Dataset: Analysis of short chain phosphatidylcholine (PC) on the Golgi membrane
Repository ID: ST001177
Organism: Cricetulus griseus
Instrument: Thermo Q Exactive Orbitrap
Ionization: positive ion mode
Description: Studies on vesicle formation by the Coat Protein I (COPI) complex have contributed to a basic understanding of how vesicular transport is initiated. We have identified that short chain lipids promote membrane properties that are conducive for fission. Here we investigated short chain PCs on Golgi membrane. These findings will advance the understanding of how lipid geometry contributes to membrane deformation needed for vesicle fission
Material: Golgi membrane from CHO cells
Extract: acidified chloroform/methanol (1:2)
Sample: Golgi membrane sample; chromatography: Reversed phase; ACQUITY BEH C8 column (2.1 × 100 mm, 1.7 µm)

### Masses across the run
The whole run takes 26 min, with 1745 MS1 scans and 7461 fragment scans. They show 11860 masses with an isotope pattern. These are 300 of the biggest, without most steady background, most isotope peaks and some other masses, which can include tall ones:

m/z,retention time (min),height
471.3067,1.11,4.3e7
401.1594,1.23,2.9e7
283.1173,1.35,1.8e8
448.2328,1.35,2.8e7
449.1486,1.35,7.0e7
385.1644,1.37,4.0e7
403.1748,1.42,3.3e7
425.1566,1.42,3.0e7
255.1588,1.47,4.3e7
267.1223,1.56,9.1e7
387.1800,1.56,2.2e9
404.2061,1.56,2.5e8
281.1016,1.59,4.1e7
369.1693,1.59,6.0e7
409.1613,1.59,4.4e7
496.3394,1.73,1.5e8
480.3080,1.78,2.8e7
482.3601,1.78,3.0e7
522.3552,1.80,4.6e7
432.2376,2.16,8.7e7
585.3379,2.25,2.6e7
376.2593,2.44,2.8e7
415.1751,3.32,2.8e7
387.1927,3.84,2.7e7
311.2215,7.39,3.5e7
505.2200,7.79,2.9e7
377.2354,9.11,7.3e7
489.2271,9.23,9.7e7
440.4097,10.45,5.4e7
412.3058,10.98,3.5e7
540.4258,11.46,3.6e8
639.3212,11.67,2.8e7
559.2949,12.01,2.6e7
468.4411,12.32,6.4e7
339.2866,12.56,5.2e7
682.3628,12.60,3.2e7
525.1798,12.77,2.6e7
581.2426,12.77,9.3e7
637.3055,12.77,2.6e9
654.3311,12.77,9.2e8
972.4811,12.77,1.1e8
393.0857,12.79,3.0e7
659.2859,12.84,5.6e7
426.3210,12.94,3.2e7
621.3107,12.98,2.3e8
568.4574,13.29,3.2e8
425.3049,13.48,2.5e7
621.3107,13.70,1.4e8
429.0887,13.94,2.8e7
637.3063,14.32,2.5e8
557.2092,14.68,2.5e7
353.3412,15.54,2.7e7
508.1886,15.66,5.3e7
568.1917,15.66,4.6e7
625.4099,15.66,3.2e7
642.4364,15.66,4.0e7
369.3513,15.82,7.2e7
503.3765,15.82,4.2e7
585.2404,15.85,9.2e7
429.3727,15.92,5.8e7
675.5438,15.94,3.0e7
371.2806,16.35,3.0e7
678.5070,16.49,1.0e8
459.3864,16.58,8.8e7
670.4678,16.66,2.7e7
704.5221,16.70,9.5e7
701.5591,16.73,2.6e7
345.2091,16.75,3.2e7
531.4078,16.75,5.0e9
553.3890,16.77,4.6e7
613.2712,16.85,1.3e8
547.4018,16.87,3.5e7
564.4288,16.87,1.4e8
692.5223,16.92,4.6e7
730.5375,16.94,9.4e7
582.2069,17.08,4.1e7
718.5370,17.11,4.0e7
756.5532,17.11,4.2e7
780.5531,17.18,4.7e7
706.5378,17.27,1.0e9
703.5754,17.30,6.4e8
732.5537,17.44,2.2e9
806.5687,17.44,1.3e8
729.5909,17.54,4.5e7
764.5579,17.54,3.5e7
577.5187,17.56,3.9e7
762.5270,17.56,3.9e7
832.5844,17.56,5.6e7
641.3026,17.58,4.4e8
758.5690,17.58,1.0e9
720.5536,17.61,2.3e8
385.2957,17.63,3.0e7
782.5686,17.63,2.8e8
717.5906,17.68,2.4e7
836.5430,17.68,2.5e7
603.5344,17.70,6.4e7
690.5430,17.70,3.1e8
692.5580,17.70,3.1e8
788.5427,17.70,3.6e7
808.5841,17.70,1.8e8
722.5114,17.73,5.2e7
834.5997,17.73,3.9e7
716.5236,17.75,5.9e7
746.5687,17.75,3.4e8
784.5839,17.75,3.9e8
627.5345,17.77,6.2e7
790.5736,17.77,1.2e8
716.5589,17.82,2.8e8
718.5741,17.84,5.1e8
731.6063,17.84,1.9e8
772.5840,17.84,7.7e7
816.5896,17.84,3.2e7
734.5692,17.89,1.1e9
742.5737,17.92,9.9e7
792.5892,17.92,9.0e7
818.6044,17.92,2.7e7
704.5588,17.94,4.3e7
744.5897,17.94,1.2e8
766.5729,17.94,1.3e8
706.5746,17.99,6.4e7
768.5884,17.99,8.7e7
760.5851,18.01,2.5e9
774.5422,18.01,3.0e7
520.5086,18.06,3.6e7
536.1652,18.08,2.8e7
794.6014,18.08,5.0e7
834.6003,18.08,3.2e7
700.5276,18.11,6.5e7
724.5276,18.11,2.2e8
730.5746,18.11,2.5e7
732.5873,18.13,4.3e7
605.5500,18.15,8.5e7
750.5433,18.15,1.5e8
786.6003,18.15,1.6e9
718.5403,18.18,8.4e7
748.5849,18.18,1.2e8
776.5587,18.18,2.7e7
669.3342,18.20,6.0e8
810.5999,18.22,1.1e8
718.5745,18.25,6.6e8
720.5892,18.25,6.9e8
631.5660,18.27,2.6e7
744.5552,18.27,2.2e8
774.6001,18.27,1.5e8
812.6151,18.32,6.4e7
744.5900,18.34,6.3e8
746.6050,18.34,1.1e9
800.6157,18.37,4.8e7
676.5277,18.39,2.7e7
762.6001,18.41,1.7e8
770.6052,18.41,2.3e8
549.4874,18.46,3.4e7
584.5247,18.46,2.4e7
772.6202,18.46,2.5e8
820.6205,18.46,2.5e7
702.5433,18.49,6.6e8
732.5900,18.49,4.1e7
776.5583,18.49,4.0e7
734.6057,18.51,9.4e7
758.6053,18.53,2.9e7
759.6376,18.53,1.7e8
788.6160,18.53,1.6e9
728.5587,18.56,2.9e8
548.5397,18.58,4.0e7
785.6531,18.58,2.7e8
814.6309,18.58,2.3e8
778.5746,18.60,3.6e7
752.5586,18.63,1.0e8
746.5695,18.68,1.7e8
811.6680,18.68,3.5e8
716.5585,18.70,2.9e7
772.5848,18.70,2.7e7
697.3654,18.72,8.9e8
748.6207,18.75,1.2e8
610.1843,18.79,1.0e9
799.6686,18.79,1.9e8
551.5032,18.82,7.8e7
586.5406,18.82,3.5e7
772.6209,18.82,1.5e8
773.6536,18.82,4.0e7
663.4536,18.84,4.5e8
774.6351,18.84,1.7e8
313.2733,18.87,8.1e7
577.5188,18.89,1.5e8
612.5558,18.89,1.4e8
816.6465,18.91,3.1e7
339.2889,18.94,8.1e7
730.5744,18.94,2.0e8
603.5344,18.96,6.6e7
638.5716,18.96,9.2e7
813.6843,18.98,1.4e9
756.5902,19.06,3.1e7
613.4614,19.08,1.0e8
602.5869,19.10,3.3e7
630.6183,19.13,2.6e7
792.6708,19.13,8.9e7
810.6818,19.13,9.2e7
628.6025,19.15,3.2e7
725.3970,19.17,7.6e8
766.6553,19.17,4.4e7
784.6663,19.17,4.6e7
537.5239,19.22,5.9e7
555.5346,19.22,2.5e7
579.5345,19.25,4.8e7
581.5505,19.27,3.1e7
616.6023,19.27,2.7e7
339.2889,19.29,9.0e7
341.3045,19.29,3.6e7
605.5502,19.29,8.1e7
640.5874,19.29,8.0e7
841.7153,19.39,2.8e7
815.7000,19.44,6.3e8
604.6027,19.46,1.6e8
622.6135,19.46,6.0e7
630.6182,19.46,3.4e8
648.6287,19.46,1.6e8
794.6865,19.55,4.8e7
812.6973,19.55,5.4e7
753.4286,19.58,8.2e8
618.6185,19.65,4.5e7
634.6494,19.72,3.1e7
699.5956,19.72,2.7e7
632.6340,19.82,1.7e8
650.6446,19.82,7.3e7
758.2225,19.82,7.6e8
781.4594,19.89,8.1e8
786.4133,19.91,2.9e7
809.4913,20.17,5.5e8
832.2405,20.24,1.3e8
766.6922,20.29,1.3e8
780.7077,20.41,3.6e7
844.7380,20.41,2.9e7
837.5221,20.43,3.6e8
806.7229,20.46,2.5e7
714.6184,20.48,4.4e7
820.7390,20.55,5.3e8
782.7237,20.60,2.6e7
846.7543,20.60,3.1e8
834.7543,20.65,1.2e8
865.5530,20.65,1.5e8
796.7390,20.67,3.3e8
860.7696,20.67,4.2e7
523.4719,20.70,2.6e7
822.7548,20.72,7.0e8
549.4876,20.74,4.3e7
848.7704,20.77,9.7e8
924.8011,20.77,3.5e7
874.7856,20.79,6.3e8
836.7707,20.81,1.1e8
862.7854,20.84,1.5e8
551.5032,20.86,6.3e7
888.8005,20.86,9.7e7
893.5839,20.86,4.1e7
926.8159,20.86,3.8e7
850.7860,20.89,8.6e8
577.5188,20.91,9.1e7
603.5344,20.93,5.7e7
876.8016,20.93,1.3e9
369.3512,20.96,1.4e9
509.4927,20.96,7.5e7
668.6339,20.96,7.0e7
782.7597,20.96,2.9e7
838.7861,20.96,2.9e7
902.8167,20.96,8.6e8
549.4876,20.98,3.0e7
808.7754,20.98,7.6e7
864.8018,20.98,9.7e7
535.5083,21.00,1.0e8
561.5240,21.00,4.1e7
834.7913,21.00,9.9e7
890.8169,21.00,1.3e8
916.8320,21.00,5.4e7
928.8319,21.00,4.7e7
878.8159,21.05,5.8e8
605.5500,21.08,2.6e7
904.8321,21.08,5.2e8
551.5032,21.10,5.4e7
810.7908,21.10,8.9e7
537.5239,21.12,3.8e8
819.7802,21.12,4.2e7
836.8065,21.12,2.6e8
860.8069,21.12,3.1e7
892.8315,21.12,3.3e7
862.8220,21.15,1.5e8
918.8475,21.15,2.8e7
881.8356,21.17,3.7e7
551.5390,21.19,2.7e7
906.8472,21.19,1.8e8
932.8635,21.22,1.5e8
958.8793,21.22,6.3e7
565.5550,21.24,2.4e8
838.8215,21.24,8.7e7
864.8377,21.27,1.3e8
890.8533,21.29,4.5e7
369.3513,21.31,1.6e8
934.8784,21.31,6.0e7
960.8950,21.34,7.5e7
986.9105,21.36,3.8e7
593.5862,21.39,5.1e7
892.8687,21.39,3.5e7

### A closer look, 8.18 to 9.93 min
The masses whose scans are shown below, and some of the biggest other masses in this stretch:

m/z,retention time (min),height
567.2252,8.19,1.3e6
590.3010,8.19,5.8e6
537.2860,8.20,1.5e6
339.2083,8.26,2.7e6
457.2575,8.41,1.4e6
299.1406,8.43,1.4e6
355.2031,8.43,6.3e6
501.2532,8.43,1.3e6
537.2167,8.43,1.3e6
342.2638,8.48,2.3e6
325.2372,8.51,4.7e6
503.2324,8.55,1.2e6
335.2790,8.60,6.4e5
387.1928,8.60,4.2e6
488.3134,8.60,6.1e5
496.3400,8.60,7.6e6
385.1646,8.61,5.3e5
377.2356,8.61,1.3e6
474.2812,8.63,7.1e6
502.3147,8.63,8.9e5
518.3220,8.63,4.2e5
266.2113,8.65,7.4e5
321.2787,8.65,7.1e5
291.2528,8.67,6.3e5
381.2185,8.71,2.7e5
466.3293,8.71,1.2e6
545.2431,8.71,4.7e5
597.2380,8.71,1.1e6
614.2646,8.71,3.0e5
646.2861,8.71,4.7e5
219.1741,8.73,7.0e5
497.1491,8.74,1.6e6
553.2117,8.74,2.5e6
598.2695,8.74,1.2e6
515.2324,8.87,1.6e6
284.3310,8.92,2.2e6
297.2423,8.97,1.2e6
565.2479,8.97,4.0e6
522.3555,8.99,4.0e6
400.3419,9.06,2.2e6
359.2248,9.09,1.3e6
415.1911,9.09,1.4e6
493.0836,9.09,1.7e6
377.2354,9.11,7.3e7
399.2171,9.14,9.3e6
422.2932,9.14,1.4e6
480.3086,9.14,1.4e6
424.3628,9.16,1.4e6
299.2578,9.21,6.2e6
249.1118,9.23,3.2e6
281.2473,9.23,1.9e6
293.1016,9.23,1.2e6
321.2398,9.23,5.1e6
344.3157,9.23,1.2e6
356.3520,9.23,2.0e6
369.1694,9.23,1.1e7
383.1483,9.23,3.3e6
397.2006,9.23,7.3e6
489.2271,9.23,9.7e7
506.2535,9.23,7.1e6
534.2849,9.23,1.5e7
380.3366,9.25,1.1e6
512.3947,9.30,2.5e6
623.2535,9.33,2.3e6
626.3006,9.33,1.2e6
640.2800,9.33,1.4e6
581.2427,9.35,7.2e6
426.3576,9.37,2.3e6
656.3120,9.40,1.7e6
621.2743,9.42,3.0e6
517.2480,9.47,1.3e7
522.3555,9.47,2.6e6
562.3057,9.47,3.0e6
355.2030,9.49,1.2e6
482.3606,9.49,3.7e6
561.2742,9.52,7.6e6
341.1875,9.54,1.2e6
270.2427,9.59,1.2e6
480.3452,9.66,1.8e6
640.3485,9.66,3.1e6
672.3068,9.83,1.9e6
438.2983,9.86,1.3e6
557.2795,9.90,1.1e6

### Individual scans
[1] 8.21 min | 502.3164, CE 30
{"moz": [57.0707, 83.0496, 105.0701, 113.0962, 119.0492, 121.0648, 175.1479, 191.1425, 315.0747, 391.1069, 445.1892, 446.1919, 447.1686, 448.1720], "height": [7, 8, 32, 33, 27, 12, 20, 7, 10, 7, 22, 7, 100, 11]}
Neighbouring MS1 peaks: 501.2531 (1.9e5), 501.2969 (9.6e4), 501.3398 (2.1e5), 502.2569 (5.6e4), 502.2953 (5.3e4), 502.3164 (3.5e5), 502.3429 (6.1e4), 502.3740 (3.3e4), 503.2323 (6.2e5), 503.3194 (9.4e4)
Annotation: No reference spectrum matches. No formula scored well. Fragments with one fitting formula: 121.0648 C8H9O+, 113.0962 C7H13O+, 105.0701 C8H9+, 83.0496 C5H7O+.

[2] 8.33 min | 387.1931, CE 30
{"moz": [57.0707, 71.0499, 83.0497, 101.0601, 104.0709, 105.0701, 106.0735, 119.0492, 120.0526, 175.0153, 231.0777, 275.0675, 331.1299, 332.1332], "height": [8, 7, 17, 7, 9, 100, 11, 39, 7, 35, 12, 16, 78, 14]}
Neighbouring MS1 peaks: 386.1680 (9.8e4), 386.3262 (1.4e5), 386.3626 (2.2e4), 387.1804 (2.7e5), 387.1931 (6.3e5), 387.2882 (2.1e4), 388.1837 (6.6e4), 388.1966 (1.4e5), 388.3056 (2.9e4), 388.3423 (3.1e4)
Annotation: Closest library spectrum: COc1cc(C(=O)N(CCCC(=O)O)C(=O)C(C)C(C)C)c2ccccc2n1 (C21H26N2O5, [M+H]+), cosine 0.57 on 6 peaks; too weak to name it. Formula candidates: C24H28NaO3+, score 0.10. Fragments with one fitting formula: 105.0701 C8H9+, 104.0709 C4H10NO2+, 101.0601 C5H9O2+, 83.0497 C5H7O+, 71.0499 C4H7O+.

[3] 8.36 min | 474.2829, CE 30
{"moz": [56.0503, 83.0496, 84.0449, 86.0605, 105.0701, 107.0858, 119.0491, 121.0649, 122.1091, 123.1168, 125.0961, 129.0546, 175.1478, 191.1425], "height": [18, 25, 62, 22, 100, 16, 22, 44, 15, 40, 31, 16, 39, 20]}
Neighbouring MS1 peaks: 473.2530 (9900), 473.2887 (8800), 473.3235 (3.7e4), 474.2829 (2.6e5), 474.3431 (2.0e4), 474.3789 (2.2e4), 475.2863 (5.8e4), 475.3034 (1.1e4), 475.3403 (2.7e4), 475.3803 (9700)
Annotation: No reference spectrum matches. No formula scored well. Fragments with one fitting formula: 129.0546 C6H9O3+, 125.0961 C8H13O+, 121.0649 C8H9O+, 107.0858 C8H11+, 105.0701 C8H9+, 86.0605 C4H8NO+, 84.0449 C4H6NO+, 83.0496 C5H7O+.

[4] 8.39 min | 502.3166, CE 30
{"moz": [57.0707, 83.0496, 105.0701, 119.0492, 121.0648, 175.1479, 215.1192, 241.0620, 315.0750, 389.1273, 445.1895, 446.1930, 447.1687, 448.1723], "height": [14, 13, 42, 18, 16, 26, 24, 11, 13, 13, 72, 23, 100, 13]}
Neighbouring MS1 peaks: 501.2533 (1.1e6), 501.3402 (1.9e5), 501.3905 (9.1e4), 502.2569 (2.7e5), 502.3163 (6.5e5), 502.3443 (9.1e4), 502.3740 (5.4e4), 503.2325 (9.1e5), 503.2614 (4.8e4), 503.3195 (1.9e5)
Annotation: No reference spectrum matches. No formula scored well. Fragments with one fitting formula: 121.0648 C8H9O+, 105.0701 C8H9+, 83.0496 C5H7O+.

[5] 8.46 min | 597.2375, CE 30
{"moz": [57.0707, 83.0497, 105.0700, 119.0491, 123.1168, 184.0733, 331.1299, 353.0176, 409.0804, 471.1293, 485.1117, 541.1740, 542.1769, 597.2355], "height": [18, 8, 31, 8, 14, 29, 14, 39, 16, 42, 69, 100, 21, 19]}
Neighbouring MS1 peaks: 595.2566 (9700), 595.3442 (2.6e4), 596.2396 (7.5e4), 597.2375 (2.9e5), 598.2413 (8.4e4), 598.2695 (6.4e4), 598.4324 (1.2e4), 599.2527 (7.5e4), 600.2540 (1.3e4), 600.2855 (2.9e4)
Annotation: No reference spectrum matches. No formula scored well. Fragments with one fitting formula: 105.0700 C8H9+, 83.0497 C5H7O+.

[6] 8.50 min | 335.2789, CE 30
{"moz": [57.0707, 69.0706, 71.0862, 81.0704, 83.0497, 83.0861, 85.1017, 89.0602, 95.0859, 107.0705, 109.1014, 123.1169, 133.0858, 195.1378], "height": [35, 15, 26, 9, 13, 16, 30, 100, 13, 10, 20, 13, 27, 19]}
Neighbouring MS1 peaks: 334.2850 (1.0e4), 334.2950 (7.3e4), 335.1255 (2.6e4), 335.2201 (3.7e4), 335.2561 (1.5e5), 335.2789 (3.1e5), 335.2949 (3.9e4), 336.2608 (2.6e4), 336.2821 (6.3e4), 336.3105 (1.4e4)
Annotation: C18H39O5+; most likely C18H38O5 as [M+H]+. No structure assigned. Estimated probability 0.94.
Annotated peaks:
109.1014 C8H13+
107.0705 C4H11O3+
95.0859 C7H11+
85.1017 C6H13+
83.0861 C6H11+
83.0497 C5H7O+
81.0704 C6H9+
71.0862 C5H11+
69.0706 C5H9+
57.0707 C4H9+
Candidates for C18H38O5 [M+H]+, with the chance of each:
2-[2-[2-(2-decoxyethoxy)ethoxy]ethoxy]ethanol, CCCCCCCCCCOCCOCCOCCOCCO 49%
something else 51%

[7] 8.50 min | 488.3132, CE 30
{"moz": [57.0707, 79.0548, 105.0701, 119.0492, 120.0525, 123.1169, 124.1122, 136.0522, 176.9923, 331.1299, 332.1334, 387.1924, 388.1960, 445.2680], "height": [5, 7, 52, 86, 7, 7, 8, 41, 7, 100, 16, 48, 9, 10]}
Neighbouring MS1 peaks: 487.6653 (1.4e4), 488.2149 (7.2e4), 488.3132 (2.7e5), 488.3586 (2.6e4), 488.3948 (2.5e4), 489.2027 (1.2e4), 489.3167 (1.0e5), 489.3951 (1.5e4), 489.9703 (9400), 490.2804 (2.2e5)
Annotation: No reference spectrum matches. No formula scored well. Fragments with one fitting formula: 124.1122 C8H14N+, 105.0701 C8H9+, 79.0548 C6H7+.

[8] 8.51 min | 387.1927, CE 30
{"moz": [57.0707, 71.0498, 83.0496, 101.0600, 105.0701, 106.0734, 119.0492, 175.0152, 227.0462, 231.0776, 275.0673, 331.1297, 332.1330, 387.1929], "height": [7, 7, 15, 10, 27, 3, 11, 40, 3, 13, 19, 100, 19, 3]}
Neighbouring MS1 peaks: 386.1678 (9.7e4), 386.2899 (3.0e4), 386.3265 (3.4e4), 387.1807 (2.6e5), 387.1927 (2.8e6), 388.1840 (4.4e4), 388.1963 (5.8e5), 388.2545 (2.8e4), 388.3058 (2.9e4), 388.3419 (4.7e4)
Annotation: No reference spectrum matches. No formula scored well. Fragments with one fitting formula: 105.0701 C8H9+, 101.0600 C5H9O2+, 83.0496 C5H7O+, 71.0498 C4H7O+.

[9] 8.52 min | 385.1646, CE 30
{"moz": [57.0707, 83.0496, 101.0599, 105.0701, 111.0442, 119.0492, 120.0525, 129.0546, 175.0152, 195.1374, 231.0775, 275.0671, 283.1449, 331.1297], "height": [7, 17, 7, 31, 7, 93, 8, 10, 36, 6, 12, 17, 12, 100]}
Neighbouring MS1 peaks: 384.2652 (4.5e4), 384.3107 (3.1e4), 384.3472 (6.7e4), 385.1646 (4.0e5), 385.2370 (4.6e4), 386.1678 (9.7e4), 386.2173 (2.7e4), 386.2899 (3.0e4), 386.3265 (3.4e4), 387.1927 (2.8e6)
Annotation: C22H25O6+; most likely C22H24O6 as [M+H]+. No structure assigned.

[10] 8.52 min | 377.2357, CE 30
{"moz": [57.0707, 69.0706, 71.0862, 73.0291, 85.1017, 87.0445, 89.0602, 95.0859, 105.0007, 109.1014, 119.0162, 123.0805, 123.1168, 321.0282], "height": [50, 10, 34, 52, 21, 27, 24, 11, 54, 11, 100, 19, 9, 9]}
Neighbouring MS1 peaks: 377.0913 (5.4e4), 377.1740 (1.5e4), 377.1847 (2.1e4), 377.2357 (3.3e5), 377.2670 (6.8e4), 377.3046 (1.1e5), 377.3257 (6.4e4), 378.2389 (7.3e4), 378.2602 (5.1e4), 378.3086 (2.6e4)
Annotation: C19H37O5S+; most likely C19H36O5S as [M+H]+. No structure assigned. Estimated probability 0.85. Likely class: Carboxylic acids and derivatives. The spectrum may be mixed.
Annotated peaks:
123.0805 C8H11O+
119.0162 C4H7O2S+
109.1014 C8H13+
105.0007 C3H5O2S+
95.0859 C7H11+
87.0445 C4H7O2+
85.1017 C6H13+
73.0291 C3H5O2+
71.0862 C5H11+
69.0706 C5H9+
57.0707 C4H9+

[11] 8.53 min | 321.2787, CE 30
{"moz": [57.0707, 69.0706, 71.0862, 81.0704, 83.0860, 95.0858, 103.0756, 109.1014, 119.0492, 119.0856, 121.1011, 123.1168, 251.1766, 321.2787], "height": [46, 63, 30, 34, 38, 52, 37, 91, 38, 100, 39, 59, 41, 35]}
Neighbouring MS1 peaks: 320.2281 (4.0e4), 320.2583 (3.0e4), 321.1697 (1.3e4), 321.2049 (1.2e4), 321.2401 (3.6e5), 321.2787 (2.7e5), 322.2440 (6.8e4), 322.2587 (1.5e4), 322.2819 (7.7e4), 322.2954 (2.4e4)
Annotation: C21H37O2+; most likely C21H36O2 as [M+H]+. No structure assigned. Estimated probability 0.76. The spectrum may be mixed.
Annotated peaks:
321.2787 precursor
121.1011 C9H13+
119.0856 C9H11+
119.0492 C8H7O+
109.1014 C8H13+
103.0756 C5H11O2+
95.0858 C7H11+
83.0860 C6H11+
81.0704 C6H9+
71.0862 C5H11+
69.0706 C5H9+
57.0707 C4H9+

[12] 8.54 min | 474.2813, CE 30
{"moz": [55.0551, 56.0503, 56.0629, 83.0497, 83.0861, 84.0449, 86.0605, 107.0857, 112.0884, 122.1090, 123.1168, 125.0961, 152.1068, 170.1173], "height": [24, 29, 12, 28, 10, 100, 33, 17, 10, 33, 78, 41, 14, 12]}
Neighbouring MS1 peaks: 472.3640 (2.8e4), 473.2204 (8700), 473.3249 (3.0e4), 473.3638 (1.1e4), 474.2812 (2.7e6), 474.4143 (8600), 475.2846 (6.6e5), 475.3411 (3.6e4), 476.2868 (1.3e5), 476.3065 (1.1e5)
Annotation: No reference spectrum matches. Formula candidates: C22H40N3O8+, score 0.24. Fragments with one fitting formula: 125.0961 C8H13O+, 107.0857 C8H11+, 86.0605 C4H8NO+, 84.0449 C4H6NO+, 83.0861 C6H11+, 83.0497 C5H7O+.

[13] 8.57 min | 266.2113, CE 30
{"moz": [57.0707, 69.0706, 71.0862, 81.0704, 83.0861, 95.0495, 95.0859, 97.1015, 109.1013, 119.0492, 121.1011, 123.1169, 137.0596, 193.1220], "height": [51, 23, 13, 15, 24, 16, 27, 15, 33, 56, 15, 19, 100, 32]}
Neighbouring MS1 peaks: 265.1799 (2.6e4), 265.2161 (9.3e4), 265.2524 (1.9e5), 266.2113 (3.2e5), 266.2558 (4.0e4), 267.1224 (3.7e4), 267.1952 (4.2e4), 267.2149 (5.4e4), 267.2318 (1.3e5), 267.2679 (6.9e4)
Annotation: Best ion formula, uncertain: C16H28NO2+. Estimated probability 0.78.
Annotated peaks:
193.1220 C12H17O2+ loss of C4H11N
137.0596 C8H9O2+ loss of C8H19N
121.1011 C9H13+ loss of C7H15NO2
119.0492 C8H7O+
109.1013 C8H13+ loss of C8H15NO2
97.1015 C7H13+ loss of C9H15NO2
95.0859 C7H11+ loss of C9H17NO2
95.0495 C6H7O+ loss of C10H21NO
83.0861 C6H11+ loss of C10H17NO2
81.0704 C6H9+ loss of C10H19NO2
71.0862 C5H11+ loss of C11H17NO2
69.0706 C5H9+ loss of C11H19NO2
57.0707 C4H9+

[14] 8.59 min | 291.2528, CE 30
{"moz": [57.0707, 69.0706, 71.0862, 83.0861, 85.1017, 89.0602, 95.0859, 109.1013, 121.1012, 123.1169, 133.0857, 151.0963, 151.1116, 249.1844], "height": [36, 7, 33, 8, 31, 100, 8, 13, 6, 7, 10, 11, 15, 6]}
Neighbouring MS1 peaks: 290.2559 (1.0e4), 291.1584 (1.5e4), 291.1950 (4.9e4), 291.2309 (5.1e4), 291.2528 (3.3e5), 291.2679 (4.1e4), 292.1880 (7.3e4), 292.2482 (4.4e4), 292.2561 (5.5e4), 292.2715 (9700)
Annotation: Tentatively 2-[2-(2-decoxyethoxy)ethoxy]ethanol, CCCCCCCCCCOCCOCCOCCO or a related isomer (C16H34O4, [M+H]+). Estimated probability 0.51.
Annotated peaks:
151.1116 C10H15O+
151.0963 C6H15O4+ loss of C10H20
121.1012 C9H13+
109.1013 C8H13+
95.0859 C7H11+
85.1017 C6H13+
83.0861 C6H11+
71.0862 C5H11+
69.0706 C5H9+
57.0707 C4H9+
Candidates for C16H34O4 [M+H]+, with the chance of each:
2-[2-(2-decoxyethoxy)ethoxy]ethanol, CCCCCCCCCCOCCOCCOCCO 32%
2-[2-(2-decan-2-yloxyethoxy)ethoxy]ethanol, CCCCCCCCC(C)OCCOCCOCCO 4%
something else 64%

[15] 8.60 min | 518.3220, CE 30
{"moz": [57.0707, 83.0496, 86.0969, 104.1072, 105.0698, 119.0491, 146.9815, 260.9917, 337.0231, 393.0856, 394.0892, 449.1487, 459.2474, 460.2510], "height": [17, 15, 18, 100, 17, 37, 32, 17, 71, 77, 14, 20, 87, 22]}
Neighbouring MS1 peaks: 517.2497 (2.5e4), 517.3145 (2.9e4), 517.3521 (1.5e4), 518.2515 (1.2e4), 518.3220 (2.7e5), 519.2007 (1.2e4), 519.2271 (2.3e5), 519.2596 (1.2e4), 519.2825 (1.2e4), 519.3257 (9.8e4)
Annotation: Likely the lipid LPC 16:0 (C24H50NO7P, [M+Na]+). Estimated probability 0.75.
Annotated peaks:
459.2474 C21H41NaO7P+ loss of C3H9N
146.9815 C2H5NaO4P+
119.0491 C8H7O+
105.0698 C8H9+
104.1072 C5H14NO+
86.0969 C5H12N+
83.0496 C5H7O+
57.0707 C4H9+

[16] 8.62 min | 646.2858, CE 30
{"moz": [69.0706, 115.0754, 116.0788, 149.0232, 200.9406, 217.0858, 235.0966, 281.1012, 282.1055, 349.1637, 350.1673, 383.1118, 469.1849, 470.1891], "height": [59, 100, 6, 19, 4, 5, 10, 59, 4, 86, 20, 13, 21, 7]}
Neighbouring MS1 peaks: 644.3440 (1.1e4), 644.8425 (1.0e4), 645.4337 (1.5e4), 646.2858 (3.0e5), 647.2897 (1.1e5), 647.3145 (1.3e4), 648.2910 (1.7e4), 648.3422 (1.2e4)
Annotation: Best ion formula, uncertain: C33H44NO12+. Estimated probability 0.51.
Annotated peaks:
469.1849 C26H29O8+ loss of C7H15NO4
383.1118 C21H19O7+
235.0966 C13H15O4+
217.0858 C13H13O3+
149.0232 C8H5O3+
115.0754 C6H11O2+
69.0706 C5H9+

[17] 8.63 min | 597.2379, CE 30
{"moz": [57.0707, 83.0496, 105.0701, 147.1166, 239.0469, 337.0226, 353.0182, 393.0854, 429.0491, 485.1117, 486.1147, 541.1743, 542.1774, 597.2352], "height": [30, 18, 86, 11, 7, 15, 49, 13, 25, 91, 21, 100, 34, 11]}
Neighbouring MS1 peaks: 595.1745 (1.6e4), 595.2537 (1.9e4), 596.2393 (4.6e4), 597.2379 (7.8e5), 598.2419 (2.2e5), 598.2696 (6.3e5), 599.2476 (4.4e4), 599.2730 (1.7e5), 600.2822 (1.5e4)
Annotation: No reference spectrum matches. No formula scored well. Fragments with one fitting formula: 147.1166 C11H15+, 105.0701 C8H9+, 83.0496 C5H7O+.

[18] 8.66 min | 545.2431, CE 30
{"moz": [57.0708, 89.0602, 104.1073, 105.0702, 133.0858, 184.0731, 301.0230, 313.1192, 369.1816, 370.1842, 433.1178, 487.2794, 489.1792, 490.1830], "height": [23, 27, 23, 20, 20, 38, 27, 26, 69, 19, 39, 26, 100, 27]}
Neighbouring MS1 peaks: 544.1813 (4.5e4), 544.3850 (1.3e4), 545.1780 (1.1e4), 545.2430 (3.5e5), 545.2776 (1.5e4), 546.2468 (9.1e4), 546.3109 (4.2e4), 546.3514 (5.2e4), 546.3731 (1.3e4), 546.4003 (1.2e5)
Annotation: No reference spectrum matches. No formula scored well. Fragments with one fitting formula: 133.0858 C6H13O3+, 105.0702 C8H9+, 104.1073 C5H14NO+, 89.0602 C4H9O2+.

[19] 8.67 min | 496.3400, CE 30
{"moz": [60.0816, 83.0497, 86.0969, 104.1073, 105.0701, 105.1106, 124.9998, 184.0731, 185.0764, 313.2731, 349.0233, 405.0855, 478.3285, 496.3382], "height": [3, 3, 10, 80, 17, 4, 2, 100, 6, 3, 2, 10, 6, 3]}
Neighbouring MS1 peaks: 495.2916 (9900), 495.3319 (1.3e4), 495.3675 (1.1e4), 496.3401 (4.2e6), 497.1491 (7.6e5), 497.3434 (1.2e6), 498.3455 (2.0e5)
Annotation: Appears at about the same time as scan 15, and the two masses fit one molecule, C24H50NO7P, as [M+Na]+ there and [M+H]+ here. Fragments are those of a lysophosphatidylcholine. Mass fits LPC 16:0, C24H50NO7P, as [M+H]+.
Annotated peaks:
496.3382 precursor
478.3285 C24H49NO6P+ loss of H2O
184.0731 C5H15NO4P+
105.0701 C8H9+
104.1073 C5H14NO+
86.0969 C5H12N+

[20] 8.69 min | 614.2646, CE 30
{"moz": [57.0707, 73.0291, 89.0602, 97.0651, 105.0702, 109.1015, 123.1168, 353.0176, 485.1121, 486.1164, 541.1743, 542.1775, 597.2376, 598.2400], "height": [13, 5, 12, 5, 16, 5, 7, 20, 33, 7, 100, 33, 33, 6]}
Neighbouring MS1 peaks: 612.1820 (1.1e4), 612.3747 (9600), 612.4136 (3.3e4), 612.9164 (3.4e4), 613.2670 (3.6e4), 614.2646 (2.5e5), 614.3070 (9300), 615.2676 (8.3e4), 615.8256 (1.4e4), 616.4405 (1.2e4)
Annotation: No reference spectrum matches. No formula scored well. Fragments with one fitting formula: 109.1015 C8H13+, 105.0702 C8H9+, 89.0602 C4H9O2+.

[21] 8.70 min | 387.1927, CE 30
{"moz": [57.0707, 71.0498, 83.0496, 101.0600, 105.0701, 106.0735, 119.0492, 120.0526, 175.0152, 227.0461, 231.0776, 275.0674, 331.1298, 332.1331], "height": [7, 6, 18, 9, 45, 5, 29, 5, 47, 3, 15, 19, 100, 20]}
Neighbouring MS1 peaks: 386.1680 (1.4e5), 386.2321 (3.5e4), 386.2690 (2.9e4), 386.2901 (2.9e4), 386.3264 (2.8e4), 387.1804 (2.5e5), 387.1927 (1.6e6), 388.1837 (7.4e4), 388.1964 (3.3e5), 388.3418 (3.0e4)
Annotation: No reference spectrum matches. No formula scored well. Losses from the precursor: C4H8 to 331.1298. Fragments with one fitting formula: 105.0701 C8H9+, 101.0600 C5H9O2+, 83.0496 C5H7O+, 71.0498 C4H7O+.

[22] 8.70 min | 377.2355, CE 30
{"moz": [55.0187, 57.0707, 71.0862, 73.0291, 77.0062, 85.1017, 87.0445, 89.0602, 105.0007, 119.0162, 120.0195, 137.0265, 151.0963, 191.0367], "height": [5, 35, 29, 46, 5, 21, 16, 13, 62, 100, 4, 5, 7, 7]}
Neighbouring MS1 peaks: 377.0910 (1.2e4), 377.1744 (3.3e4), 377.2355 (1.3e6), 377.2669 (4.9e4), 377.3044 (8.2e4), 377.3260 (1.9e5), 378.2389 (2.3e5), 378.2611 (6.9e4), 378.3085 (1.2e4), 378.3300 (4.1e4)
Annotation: C19H37O5S+; most likely C19H36O5S as [M+H]+. No structure assigned. Estimated probability 0.88.
Annotated peaks:
191.0367 C7H11O4S+ loss of C12H26O
151.0963 C6H15O4+
137.0265 C4H9O3S+
119.0162 C4H7O2S+
105.0007 C3H5O2S+
87.0445 C4H7O2+
85.1017 C6H13+
77.0062 C2H5OS+
73.0291 C3H5O2+
71.0862 C5H11+
57.0707 C4H9+
55.0187 C3H3O+

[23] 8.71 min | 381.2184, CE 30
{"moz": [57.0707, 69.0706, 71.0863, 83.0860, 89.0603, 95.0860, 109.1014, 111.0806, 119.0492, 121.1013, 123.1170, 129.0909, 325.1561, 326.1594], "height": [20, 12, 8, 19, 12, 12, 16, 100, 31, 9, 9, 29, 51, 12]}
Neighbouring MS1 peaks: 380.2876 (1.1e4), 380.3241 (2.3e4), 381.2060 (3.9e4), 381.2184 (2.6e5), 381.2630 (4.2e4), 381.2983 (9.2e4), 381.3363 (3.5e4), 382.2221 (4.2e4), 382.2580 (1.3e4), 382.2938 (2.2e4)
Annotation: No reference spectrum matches. Formula candidates: C21H34O4P+, score 0.19. Losses from the precursor: C4H8 to 325.1561. Fragments with one fitting formula: 129.0909 C7H13O2+, 121.1013 C9H13+, 111.0806 C7H11O+, 109.1014 C8H13+, 95.0860 C7H11+, 89.0603 C4H9O2+, 83.0860 C6H11+, 71.0863 C5H11+, 69.0706 C5H9+.

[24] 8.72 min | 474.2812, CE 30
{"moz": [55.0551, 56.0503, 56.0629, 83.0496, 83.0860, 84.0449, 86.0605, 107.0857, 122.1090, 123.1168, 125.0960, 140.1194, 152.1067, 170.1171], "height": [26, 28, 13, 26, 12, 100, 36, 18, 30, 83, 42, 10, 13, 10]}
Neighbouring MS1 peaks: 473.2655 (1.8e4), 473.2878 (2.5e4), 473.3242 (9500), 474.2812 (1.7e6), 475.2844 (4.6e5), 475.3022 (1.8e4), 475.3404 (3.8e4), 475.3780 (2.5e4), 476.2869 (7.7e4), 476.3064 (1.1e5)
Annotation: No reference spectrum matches. Formula candidates: C22H40N3O8+, score 0.13. Fragments with one fitting formula: 125.0960 C8H13O+, 107.0857 C8H11+, 86.0605 C4H8NO+, 84.0449 C4H6NO+, 83.0860 C6H11+, 83.0496 C5H7O+.

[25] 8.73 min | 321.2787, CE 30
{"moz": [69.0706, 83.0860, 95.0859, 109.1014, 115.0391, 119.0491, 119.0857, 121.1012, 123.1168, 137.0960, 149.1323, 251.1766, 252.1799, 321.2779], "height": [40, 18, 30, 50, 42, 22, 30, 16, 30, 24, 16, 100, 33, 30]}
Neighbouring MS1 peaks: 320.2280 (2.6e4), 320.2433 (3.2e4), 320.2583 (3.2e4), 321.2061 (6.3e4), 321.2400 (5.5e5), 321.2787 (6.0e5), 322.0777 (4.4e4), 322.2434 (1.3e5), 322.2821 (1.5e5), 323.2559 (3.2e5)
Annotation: C21H37O2+; most likely C21H36O2 as [M+H]+. No structure assigned. Estimated probability 0.76. The spectrum may be mixed.
Annotated peaks:
321.2779 precursor
149.1323 C11H17+ loss of C10H20O2
137.0960 C9H13O+ loss of C12H24O
121.1012 C9H13+
119.0857 C9H11+
119.0491 C8H7O+
109.1014 C8H13+
95.0859 C7H11+
83.0860 C6H11+
69.0706 C5H9+

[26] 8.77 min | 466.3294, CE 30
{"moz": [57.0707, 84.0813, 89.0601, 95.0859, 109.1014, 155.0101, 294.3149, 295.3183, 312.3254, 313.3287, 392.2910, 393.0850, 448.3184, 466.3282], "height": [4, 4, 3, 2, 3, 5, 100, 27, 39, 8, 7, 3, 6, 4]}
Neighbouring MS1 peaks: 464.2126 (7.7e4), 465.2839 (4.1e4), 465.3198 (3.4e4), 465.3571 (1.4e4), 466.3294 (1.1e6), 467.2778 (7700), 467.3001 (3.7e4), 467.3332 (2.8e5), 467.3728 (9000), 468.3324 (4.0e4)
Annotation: Ion formula C23H49NO6P+; adduct and structure open.

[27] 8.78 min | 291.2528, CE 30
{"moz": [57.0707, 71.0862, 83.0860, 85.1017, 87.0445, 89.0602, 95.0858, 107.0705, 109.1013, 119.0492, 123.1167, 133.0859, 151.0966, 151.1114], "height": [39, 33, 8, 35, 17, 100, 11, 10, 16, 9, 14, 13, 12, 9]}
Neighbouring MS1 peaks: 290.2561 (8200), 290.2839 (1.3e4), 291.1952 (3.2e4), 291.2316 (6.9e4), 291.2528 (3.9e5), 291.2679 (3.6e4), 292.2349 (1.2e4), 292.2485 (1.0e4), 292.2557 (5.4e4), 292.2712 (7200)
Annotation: Tentatively 2-[2-(2-decoxyethoxy)ethoxy]ethanol, CCCCCCCCCCOCCOCCOCCO or a related isomer (C16H34O4, [M+H]+). Estimated probability 0.51. Likely class: Organooxygen compounds.
Annotated peaks:
151.1114 C10H15O+
151.0966 C6H15O4+ loss of C10H20
109.1013 C8H13+
107.0705 C4H11O3+ loss of C12H24O
95.0858 C7H11+
87.0445 C4H7O2+
85.1017 C6H13+
83.0860 C6H11+
71.0862 C5H11+
57.0707 C4H9+
Candidates for C16H34O4 [M+H]+, with the chance of each:
2-[2-(2-decoxyethoxy)ethoxy]ethanol, CCCCCCCCCCOCCOCCOCCO 32%
2-[2-(2-decan-2-yloxyethoxy)ethoxy]ethanol, CCCCCCCCC(C)OCCOCCOCCO 4%
something else 64%

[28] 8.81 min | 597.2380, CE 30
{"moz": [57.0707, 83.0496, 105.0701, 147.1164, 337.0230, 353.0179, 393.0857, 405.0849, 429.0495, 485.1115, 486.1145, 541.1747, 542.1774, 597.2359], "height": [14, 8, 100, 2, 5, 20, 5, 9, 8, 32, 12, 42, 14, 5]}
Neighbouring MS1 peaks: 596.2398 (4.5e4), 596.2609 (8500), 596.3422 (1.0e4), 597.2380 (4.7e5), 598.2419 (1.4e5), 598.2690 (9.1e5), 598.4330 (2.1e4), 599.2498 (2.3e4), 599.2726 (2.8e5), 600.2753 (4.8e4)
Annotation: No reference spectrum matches. No formula scored well. Fragments with one fitting formula: 105.0701 C8H9+, 83.0496 C5H7O+.

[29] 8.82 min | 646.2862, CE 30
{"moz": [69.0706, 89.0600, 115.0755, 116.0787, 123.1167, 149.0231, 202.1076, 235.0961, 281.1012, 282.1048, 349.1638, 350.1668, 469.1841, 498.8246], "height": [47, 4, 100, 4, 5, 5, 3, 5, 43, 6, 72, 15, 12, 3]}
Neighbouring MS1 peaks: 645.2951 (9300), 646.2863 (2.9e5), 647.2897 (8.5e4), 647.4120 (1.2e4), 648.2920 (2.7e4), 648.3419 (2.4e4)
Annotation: Best ion formula, uncertain: C33H44NO12+. Estimated probability 0.51.
Annotated peaks:
235.0961 C13H15O4+
149.0231 C8H5O3+
115.0755 C6H11O2+
69.0706 C5H9+

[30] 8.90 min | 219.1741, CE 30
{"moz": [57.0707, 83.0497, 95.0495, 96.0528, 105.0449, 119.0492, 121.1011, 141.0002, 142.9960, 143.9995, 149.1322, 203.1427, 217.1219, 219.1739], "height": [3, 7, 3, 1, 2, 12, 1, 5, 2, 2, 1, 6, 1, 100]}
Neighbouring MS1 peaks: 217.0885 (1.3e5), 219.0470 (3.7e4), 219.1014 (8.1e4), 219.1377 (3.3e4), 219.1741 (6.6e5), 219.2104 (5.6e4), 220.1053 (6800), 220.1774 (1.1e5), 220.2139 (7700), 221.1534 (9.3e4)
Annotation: Ion formula C15H23O+; adduct and structure open. Estimated probability 1.00.
Annotated peaks:
219.1739 precursor
203.1427 C14H19O+ loss of CH4
149.1322 C11H17+ loss of C4H6O
121.1011 C9H13+ loss of C6H10O
119.0492 C8H7O+ loss of C7H16
95.0495 C6H7O+ loss of C9H16
83.0497 C5H7O+ loss of C10H16
57.0707 C4H9+ loss of C11H14O

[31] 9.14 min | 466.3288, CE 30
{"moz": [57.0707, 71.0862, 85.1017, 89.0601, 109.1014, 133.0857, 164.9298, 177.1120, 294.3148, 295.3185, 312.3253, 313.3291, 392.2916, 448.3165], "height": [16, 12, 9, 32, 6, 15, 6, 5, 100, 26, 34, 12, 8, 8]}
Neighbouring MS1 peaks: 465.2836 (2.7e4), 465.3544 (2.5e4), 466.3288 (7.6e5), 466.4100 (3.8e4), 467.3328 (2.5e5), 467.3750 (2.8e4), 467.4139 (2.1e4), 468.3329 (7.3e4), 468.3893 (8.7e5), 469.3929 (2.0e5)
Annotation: Ion formula C23H49NO6P+; adduct and structure open.

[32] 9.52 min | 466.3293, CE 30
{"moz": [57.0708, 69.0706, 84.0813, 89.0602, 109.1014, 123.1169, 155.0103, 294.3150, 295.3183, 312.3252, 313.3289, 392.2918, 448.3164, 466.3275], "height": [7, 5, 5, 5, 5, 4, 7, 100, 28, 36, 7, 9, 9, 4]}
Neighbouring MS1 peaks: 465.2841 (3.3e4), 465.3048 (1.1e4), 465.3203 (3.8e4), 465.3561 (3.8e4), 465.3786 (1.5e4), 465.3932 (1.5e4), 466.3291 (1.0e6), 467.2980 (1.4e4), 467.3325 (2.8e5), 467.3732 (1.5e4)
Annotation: C23H49NO6P+; most likely C23H48NO6P as [M+H]+. No structure assigned. Estimated probability 0.96. Likely class: Glycerophospholipids.
Annotated peaks:
466.3275 precursor
392.2918 C20H43NO4P+ loss of C3H6O2
294.3150 C20H40N+ loss of C3H9O6P
155.0103 C3H8O5P+
109.1014 C8H13+
84.0813 C5H10N+
69.0706 C5H9+
57.0708 C4H9+
Candidates for C23H48NO6P [M+H]+, with the chance of each:
CCCCCCCCC=CCCCCCCCCNCCOP(=O)(O)OCC(O)CO (in silico) 9%
something else 91%

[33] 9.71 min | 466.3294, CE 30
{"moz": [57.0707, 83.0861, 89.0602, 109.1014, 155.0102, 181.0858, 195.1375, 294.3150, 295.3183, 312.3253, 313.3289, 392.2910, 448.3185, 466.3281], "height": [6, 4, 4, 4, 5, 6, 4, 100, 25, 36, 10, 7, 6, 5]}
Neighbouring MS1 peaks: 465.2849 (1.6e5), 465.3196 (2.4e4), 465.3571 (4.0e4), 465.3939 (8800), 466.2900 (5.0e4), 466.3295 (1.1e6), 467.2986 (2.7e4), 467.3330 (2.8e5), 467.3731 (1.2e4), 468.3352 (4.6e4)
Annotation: C23H49NO6P+; most likely C23H48NO6P as [M+H]+. No structure assigned. Estimated probability 0.95. Likely class: Glycerophospholipids.
Annotated peaks:
466.3281 precursor
448.3185 C23H47NO5P+ loss of H2O
294.3150 C20H40N+ loss of C3H9O6P
195.1375 C12H19O2+
181.0858 C10H13O3+
155.0102 C3H8O5P+
109.1014 C8H13+
83.0861 C6H11+
57.0707 C4H9+
Candidates for C23H48NO6P [M+H]+, with the chance of each:
CCCCCCCCC=CCCCCCCCCNCCOP(=O)(O)OCC(O)CO (in silico) 9%
something else 91%

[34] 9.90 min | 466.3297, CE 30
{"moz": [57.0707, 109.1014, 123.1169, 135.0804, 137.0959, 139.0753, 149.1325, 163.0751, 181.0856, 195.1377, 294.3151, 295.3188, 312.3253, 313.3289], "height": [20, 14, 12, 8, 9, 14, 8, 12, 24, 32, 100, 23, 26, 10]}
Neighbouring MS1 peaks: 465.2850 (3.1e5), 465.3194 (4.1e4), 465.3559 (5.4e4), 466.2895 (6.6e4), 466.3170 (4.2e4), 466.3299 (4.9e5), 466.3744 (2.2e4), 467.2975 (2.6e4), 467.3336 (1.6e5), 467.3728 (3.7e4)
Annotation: Likely the lipid LPE O-18:1 (C23H48NO6P, [M+H]+). Estimated probability 0.82.
Annotated peaks:
294.3151 C20H40N+ loss of C3H9O6P
195.1377 C12H19O2+
181.0856 C10H13O3+
163.0751 C10H11O2+
149.1325 C11H17+
139.0753 C8H11O2+
137.0959 C9H13O+
135.0804 C9H11O+
109.1014 C8H13+
57.0707 C4H9+

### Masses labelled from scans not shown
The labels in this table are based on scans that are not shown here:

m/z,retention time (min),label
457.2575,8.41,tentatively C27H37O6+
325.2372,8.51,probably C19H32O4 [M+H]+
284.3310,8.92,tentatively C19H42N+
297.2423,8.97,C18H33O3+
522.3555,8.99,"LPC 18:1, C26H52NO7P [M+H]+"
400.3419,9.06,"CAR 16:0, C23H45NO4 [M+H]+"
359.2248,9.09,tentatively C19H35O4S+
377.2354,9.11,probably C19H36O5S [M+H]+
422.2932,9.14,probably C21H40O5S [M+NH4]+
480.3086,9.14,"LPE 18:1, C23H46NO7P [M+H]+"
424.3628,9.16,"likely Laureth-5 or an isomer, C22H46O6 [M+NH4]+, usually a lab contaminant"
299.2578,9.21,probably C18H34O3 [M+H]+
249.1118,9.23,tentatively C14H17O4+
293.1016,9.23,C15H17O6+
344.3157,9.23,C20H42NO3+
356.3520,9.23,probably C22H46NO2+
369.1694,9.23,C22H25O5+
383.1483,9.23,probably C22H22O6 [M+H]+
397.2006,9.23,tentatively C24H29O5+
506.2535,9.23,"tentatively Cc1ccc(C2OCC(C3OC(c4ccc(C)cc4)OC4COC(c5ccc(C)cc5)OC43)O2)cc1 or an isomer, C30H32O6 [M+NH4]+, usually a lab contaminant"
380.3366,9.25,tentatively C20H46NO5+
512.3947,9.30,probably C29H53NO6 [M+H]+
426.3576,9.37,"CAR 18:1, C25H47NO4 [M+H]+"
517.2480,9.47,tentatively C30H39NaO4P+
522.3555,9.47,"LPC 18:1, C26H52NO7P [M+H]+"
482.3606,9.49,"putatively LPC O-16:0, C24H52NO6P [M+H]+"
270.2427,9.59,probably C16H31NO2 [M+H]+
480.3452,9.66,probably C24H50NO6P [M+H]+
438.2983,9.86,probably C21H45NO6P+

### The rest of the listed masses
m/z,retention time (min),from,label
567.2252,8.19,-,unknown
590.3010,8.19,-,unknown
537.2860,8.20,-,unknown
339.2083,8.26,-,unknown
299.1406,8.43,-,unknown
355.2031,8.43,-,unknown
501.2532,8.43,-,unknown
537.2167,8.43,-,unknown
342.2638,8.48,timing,probably [M+NH4]+ of the molecule that gives 325.2372 (C19H32O4)
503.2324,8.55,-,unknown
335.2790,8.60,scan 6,probably C18H38O5 [M+H]+
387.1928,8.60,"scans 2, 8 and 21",unknown
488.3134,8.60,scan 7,unknown
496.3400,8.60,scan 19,"LPC 16:0, C24H50NO7P [M+H]+"
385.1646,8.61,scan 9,probably C22H24O6 [M+H]+
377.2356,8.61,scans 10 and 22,probably C19H36O5S [M+H]+ (the spectrum may be mixed)
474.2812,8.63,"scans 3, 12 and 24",unknown
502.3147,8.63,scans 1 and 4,unknown
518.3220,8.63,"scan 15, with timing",probably [M+Na]+ of the molecule that gives 496.3400 (LPC 16:0)
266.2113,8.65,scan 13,tentatively C16H28NO2+
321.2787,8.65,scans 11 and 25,probably C21H36O2 [M+H]+ (the spectrum may be mixed)
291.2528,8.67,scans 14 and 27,"tentatively 2-[2-(2-decoxyethoxy)ethoxy]ethanol or an isomer, C16H34O4 [M+H]+, usually a lab contaminant"
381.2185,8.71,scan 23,unknown
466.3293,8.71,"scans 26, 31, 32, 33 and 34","likely LPE O-18:1, C23H48NO6P [M+H]+"
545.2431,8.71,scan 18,unknown
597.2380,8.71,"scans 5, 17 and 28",unknown
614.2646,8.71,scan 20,unknown
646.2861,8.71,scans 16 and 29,tentatively C33H44NO12+
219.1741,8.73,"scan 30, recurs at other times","C15H23O+ (perhaps background, or a peak's tail)"
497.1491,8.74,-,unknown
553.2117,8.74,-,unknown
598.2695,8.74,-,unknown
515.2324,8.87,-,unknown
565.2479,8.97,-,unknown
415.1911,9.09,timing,probably [M+K]+ of the molecule that gives 377.2354 (C19H36O5S)
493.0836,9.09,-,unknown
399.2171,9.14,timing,probably [M+Na]+ of the molecule that gives 377.2354 (C19H36O5S)
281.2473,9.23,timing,probably [M+H-H2O]+ of the molecule that gives 299.2578 (C18H34O3)
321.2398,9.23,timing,probably [M+Na]+ of the molecule that gives 299.2578 (C18H34O3)
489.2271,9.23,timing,"probably [M+H]+ of the molecule that gives 506.2535 (C30H32O6), usually a lab contaminant"
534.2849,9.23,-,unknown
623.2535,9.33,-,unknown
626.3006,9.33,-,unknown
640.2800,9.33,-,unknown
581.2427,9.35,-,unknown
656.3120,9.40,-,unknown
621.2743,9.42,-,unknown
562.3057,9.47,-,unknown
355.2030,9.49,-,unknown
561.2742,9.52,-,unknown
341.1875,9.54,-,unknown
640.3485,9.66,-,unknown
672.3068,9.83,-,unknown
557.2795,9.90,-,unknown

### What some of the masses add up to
- At 8.51 min, 2 masses probably come from one molecule, C19H32O4: 325.2372 [M+H]+ and 342.2638 [M+NH4]+.
- At 8.60 min, 2 masses probably come from one molecule, LPC 16:0 (C24H50NO7P): 496.3400 [M+H]+ and 518.3220 [M+Na]+.
- At 9.11 min, 3 masses probably come from one molecule, C19H36O5S: 377.2354 [M+H]+, 399.2171 [M+Na]+ and 415.1911 [M+K]+.
- At 9.21 min, 3 masses probably come from one molecule, C18H34O3: 299.2578 [M+H]+, 321.2398 [M+Na]+ and 281.2473 [M+H-H2O]+.
- At 9.23 min, 2 masses probably come from one molecule, tentatively Cc1ccc(C2OCC(C3OC(c4ccc(C)cc4)OC4COC(c5ccc(C)cc5)OC43)O2)cc1 or an isomer (C30H32O6), usually a lab contaminant: 506.2535 [M+NH4]+ and 489.2271 [M+H]+.